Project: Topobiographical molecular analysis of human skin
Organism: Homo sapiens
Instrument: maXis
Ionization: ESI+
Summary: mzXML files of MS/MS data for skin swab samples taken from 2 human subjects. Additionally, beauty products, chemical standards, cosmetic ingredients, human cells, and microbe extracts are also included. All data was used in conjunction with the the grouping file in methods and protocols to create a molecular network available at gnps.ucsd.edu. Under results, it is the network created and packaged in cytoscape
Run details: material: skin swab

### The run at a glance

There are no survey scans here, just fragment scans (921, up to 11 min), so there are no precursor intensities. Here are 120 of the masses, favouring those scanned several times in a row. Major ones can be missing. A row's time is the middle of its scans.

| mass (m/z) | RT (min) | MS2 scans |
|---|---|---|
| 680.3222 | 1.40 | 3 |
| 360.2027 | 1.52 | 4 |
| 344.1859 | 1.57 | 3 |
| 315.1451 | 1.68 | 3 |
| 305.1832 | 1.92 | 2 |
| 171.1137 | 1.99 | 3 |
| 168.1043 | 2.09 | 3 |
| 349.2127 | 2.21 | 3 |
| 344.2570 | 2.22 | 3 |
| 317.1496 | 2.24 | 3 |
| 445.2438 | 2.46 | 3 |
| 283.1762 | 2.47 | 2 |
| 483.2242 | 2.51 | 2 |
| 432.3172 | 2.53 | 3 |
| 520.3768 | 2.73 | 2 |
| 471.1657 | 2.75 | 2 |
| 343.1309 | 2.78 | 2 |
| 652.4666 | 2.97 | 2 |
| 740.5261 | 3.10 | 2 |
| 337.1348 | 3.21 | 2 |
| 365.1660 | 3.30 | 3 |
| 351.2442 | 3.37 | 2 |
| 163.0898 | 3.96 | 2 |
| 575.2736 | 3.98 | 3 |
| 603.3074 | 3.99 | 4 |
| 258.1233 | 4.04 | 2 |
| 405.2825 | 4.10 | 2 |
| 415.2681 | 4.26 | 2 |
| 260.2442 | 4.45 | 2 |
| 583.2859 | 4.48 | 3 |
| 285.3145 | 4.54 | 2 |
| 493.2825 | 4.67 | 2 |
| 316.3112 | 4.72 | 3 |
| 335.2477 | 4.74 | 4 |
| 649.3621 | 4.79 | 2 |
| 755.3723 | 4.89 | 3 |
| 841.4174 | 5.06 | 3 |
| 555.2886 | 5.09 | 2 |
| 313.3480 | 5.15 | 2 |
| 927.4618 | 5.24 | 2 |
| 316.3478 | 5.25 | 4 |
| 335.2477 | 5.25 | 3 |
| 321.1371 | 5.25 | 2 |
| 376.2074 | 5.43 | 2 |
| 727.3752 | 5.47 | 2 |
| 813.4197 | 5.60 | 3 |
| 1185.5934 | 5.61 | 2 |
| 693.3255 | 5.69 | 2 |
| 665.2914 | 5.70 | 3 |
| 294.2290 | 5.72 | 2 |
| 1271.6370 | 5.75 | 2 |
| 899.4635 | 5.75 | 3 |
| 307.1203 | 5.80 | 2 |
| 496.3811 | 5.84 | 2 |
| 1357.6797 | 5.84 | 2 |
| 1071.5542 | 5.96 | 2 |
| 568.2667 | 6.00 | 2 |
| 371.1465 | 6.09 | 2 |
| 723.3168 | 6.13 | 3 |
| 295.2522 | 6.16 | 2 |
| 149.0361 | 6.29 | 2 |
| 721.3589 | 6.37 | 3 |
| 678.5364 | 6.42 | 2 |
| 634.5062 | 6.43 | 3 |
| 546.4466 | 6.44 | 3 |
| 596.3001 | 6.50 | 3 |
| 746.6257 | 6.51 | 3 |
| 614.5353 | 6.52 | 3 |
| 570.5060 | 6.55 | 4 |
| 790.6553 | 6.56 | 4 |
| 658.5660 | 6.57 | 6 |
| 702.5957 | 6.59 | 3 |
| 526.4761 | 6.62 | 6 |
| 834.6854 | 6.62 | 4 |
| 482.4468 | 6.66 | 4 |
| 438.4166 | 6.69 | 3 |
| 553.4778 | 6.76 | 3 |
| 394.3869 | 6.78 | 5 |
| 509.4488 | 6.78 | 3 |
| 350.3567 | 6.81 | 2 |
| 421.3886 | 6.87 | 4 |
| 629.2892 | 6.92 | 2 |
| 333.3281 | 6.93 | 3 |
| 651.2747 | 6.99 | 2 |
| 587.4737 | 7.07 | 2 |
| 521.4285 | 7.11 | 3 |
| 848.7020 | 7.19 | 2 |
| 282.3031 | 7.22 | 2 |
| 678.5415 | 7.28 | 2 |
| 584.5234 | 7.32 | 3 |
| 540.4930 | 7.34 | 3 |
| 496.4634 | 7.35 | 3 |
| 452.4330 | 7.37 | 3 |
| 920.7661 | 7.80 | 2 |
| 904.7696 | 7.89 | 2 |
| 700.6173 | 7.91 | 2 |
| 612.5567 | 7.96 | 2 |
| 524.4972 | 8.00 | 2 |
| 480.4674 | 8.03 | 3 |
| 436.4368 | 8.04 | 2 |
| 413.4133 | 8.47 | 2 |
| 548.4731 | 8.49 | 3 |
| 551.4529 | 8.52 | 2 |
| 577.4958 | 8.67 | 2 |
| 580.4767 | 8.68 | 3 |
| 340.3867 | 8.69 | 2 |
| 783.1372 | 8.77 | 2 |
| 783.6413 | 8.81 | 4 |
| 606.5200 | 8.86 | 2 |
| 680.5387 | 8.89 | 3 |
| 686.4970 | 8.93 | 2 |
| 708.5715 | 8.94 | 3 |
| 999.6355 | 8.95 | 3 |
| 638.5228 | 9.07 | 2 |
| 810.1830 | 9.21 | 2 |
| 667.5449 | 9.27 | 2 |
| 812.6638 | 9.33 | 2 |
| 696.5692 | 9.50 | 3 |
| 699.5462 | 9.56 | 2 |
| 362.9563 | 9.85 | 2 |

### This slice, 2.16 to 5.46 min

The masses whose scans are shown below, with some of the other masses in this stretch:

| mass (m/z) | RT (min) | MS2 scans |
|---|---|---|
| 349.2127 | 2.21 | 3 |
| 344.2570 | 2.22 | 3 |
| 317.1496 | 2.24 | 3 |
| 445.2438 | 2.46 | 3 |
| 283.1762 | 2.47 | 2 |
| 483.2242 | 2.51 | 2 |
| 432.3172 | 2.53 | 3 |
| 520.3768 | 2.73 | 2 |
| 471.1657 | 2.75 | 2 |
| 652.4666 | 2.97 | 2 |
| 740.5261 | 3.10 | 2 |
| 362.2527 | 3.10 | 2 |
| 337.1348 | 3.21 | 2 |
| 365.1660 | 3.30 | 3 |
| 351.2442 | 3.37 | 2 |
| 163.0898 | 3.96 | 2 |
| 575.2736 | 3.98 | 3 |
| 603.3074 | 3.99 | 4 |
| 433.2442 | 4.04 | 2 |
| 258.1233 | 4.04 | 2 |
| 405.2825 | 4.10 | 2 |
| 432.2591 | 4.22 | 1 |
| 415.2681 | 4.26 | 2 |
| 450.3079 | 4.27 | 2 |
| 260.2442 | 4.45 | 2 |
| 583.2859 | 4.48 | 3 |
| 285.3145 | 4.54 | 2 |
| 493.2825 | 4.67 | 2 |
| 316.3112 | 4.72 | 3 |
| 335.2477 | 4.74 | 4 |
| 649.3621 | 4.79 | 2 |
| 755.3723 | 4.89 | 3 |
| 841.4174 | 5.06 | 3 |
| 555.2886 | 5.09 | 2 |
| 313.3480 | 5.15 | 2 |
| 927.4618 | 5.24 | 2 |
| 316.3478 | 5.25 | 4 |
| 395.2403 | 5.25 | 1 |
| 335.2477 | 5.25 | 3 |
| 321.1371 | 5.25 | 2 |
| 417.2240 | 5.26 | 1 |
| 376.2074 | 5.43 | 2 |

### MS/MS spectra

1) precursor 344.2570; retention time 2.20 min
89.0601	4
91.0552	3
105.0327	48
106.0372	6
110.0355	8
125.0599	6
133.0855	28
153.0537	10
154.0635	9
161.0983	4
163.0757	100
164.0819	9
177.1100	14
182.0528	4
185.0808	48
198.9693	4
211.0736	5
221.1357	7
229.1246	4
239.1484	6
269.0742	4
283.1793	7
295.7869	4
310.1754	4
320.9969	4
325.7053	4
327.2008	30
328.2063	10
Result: Tentative composition C22H34NO2+. This scan alone may not settle the call. Estimated probability 0.76.
Annotated peaks:
163.0757 C10H11O2+ (loss of C12H23N)
154.0635 C11H8N+
125.0599 C7H9O2+
105.0327 C7H5O+

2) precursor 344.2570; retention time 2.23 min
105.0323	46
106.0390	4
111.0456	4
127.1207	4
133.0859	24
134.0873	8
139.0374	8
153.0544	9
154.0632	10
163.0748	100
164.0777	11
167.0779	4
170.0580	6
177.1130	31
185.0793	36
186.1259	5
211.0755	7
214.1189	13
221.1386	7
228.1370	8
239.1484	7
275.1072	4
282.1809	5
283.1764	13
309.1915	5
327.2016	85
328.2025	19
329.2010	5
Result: Tentative composition C22H34NO2+. This scan alone may not settle the call. Estimated probability 0.77.
Annotated peaks:
282.1809 C19H24NO+
228.1370 C15H18NO+ (loss of C7H16O)
214.1189 C14H16NO+ (loss of C8H18O)
186.1259 C13H16N+ (loss of C9H18O2)
170.0580 C11H8NO+
163.0748 C10H11O2+ (loss of C12H23N)
154.0632 C11H8N+
105.0323 C7H5O+

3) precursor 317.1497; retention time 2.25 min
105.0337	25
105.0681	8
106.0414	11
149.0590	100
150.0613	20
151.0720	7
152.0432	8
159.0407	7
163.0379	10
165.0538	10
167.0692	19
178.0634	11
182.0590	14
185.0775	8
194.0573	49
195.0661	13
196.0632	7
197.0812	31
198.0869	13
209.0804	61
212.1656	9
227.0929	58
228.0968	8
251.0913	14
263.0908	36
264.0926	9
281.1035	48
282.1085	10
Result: Tentative composition C17H21N2O4+. Estimated probability 0.56.
Annotated peaks:
209.0804 C11H13O4+ (loss of C6H8N2)
197.0812 C10H13O4+ (loss of C7H8N2)
182.0590 C12H8NO+ (loss of C5H13NO3)
167.0692 C9H11O3+ (loss of C8H10N2O)
165.0538 C9H9O3+ (loss of C8H12N2O)
163.0379 C9H7O3+ (loss of C8H14N2O)
159.0407 C5H7N2O4+ (loss of C12H14)
151.0720 C4H11N2O4+ (loss of C13H10)
149.0590 C9H9O2+ (loss of C8H12N2O2)
105.0681 C8H9+
105.0337 C7H5O+

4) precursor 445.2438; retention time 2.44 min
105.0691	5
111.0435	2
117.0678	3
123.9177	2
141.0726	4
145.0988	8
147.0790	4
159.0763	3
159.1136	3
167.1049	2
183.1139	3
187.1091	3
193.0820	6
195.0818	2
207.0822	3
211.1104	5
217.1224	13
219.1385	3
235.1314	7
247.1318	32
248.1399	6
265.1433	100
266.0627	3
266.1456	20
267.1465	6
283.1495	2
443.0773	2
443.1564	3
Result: Tentative composition C22H37O9+. Estimated probability 0.65.
Annotated peaks:
265.1433 C15H21O4+ (loss of C7H16O5)
235.1314 C14H19O3+
217.1224 C14H17O2+
211.1104 C15H15O+
145.0988 C11H13+
105.0691 C8H9+

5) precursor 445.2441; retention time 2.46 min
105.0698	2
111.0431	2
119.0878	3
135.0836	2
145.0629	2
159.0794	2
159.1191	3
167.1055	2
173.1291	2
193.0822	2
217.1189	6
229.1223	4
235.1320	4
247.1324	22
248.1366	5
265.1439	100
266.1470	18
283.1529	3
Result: Tentative composition C22H37O9+. Estimated probability 0.65. Likely class: Prenol lipids.
Annotated peaks:
265.1439 C15H21O4+ (loss of C7H16O5)
229.1223 C15H17O2+
217.1189 C14H17O2+

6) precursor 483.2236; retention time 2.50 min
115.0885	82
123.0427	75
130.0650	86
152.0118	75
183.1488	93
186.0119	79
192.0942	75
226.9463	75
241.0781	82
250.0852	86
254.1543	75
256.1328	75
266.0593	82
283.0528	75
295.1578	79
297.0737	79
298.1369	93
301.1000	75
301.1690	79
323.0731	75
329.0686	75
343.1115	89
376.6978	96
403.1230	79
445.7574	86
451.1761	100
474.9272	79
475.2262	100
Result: Ion C20H36N4NaO6S+, likely [M+Na]+ of C20H36N4O6S; structure open. This ion alone may not settle the call. Estimated probability 0.79.
Annotated peaks:
323.0731 C11H16N4NaO4S+ (loss of C9H20O2)
297.0737 C12H18NaO5S+ (loss of C8H18N4O)
266.0593 C10H13NNaO6+
183.1488 C10H19N2O+
130.0650 C9H8N+

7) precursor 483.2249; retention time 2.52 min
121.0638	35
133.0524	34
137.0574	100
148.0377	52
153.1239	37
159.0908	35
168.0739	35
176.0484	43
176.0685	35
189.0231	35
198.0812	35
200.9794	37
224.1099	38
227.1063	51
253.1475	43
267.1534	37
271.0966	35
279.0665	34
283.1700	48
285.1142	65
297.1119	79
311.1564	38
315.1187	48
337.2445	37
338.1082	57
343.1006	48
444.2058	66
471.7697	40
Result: Tentative composition C20H36N4NaO6S+. This ion alone may not settle the call. Estimated probability 0.70.
Annotated peaks:
343.1006 C11H20N4NaO5S+ (loss of C9H16O)
159.0908 C10H11N2+
153.1239 C8H18NaO+
121.0638 C8H9O+

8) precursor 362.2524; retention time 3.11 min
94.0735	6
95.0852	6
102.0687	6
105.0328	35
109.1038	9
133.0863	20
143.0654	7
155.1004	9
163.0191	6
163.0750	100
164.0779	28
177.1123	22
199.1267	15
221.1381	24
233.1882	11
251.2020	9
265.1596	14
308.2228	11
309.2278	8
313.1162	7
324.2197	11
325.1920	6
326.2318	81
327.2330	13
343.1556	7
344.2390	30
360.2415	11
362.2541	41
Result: Tentative composition C18H36NO6+. Estimated probability 0.54.
Annotated peaks:
362.2541 precursor
344.2390 C18H34NO5+ (loss of H2O)
326.2318 C18H32NO4+ (loss of 2 H2O)
308.2228 C18H30NO3+ (loss of 3 H2O)
251.2020 C16H27O2+
233.1882 C16H25O+
221.1381 C10H21O5+ (loss of C8H15NO)
177.1123 C8H17O4+ (loss of C10H19NO2)
163.0750 C10H11O2+
133.0863 C6H13O3+
105.0328 C7H5O+
95.0852 C7H11+

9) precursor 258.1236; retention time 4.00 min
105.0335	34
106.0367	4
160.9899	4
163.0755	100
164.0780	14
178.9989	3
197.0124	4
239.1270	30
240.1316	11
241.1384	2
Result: Tentative composition C14H16N3O2+. Estimated probability 0.53.
Annotated peaks:
163.0755 C10H11O2+ (loss of C4H5N3)
105.0335 C7H5O+ (loss of C7H11N3O)

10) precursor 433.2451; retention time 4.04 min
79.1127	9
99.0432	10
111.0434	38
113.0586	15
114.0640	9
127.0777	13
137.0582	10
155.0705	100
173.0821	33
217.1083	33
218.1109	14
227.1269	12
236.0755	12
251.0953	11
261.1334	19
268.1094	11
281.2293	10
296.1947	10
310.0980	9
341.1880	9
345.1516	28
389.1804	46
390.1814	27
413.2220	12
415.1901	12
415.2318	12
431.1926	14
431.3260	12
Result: Tentative composition C21H37O9+.
Annotated peaks:
415.2318 C21H35O8+ (loss of H2O)
389.1804 C18H29O9+ (loss of C3H8)
345.1516 C16H25O8+ (loss of C5H12O)
261.1334 C12H21O6+ (loss of C9H16O3)
227.1269 C12H19O4+
217.1083 C10H17O5+
155.0705 C8H11O3+
137.0582 C8H9O2+
113.0586 C6H9O2+
111.0434 C6H7O2+
99.0432 C5H7O2+

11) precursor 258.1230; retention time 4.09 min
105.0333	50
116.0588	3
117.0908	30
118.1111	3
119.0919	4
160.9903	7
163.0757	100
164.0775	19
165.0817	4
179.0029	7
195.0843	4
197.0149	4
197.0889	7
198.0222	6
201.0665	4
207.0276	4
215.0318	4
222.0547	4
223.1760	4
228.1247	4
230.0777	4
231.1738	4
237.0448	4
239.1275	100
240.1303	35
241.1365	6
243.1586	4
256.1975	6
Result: Tentative composition C14H16N3O2+.

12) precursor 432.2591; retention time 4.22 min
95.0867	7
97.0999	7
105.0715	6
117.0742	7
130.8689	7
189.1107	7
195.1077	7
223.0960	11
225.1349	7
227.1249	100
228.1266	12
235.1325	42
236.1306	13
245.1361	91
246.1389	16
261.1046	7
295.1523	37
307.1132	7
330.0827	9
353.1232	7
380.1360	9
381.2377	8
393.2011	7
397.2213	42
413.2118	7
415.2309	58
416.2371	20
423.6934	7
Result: Tentative composition C21H38NO8+. This ion alone may not settle the call. Estimated probability 0.87.
Annotated peaks:
415.2309 C21H35O8+ (loss of NH3)
397.2213 C21H33O7+ (loss of H2O + NH3)
245.1361 C12H21O5+ (loss of C9H17NO3)
235.1325 C14H19O3+
227.1249 C12H19O4+
223.0960 C12H15O4+
189.1107 C9H17O4+
97.0999 C7H13+
95.0867 C7H11+

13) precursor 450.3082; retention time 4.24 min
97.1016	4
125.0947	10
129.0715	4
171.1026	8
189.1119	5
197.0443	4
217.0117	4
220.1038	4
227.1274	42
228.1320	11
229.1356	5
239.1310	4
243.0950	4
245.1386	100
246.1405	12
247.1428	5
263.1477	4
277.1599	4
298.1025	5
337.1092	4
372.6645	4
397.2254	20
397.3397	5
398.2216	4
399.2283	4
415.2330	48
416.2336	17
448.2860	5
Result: Tentative composition C22H44NO8+.
Annotated peaks:
277.1599 C13H25O6+ (loss of C9H19NO2)
245.1386 C12H21O5+
227.1274 C12H19O4+
197.0443 C9H9O5+
189.1119 C9H17O4+
125.0947 C8H13O+

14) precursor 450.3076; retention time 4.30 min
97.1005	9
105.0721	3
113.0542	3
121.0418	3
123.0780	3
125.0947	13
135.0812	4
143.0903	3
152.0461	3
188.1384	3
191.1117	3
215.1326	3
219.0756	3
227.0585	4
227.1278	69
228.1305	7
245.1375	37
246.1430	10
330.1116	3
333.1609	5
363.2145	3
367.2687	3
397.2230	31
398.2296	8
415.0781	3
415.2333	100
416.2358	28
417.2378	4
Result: Tentative composition C22H44NO8+. Much of the strong signal is not assigned to this ion.

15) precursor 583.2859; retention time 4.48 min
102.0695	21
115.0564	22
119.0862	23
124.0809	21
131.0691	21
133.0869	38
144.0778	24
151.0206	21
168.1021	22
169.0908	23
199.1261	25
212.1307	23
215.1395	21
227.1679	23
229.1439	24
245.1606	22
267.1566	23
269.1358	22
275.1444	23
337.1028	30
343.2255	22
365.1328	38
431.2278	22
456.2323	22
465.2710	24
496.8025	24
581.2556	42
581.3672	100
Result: Tentative composition C38H40NaO4+. This ion alone may not settle the call.

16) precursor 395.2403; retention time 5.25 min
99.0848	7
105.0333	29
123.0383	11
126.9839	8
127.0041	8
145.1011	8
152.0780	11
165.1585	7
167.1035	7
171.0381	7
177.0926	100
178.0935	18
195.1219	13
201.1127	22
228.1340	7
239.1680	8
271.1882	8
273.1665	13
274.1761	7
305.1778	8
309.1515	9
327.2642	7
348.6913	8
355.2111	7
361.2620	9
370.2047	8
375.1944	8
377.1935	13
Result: Tentative composition C22H35O6+. This ion alone may not settle the call.

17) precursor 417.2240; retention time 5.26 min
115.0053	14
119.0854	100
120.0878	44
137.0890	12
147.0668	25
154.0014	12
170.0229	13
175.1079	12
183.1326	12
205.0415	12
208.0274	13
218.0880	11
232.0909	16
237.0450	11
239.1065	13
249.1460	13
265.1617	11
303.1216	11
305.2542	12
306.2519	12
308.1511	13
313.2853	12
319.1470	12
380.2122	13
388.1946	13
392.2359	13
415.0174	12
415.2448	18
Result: Tentative composition C22H34NaO6+. This scan alone may not settle the call.

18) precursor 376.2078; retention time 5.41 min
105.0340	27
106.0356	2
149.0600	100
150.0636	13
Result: Tentative composition C21H30NO5+. Estimated probability 0.73.
Annotated peaks:
149.0600 C9H9O2+
105.0340 C7H5O+

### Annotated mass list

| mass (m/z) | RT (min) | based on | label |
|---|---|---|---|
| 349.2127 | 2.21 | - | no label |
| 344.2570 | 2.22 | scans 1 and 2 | tentatively C22H34NO2+ |
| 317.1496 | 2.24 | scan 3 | tentatively C17H21N2O4+ |
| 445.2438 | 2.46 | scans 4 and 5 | tentatively C22H37O9+ |
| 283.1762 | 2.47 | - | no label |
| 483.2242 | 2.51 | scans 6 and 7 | probably C20H36N4O6S [M+Na]+ |
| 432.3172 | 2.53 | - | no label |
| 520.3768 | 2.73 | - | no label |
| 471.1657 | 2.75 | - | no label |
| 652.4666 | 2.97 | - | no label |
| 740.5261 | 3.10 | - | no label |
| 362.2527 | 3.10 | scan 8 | tentatively C18H36NO6+ |
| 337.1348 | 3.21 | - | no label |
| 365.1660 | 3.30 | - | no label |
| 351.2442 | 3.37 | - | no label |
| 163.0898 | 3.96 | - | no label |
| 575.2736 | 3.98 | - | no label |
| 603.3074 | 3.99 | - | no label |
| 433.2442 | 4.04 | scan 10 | tentatively C21H37O9+ |
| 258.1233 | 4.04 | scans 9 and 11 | tentatively C14H16N3O2+ |
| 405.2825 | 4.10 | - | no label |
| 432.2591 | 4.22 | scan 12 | tentatively C21H38NO8+ |
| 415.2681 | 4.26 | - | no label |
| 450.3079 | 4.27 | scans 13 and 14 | tentatively C22H44NO8+ |
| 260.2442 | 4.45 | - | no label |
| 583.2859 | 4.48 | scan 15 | tentatively C38H40NaO4+ |
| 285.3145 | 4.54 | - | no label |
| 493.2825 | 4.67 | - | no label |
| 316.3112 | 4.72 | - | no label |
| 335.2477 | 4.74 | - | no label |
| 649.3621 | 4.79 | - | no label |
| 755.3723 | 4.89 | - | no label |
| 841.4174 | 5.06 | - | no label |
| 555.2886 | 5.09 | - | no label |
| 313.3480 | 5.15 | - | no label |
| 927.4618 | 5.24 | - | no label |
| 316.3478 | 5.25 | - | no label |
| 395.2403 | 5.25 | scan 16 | tentatively C22H35O6+ |
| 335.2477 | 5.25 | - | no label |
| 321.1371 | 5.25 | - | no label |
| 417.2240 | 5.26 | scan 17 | tentatively C22H34NaO6+ |
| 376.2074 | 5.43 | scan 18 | tentatively C21H30NO5+ |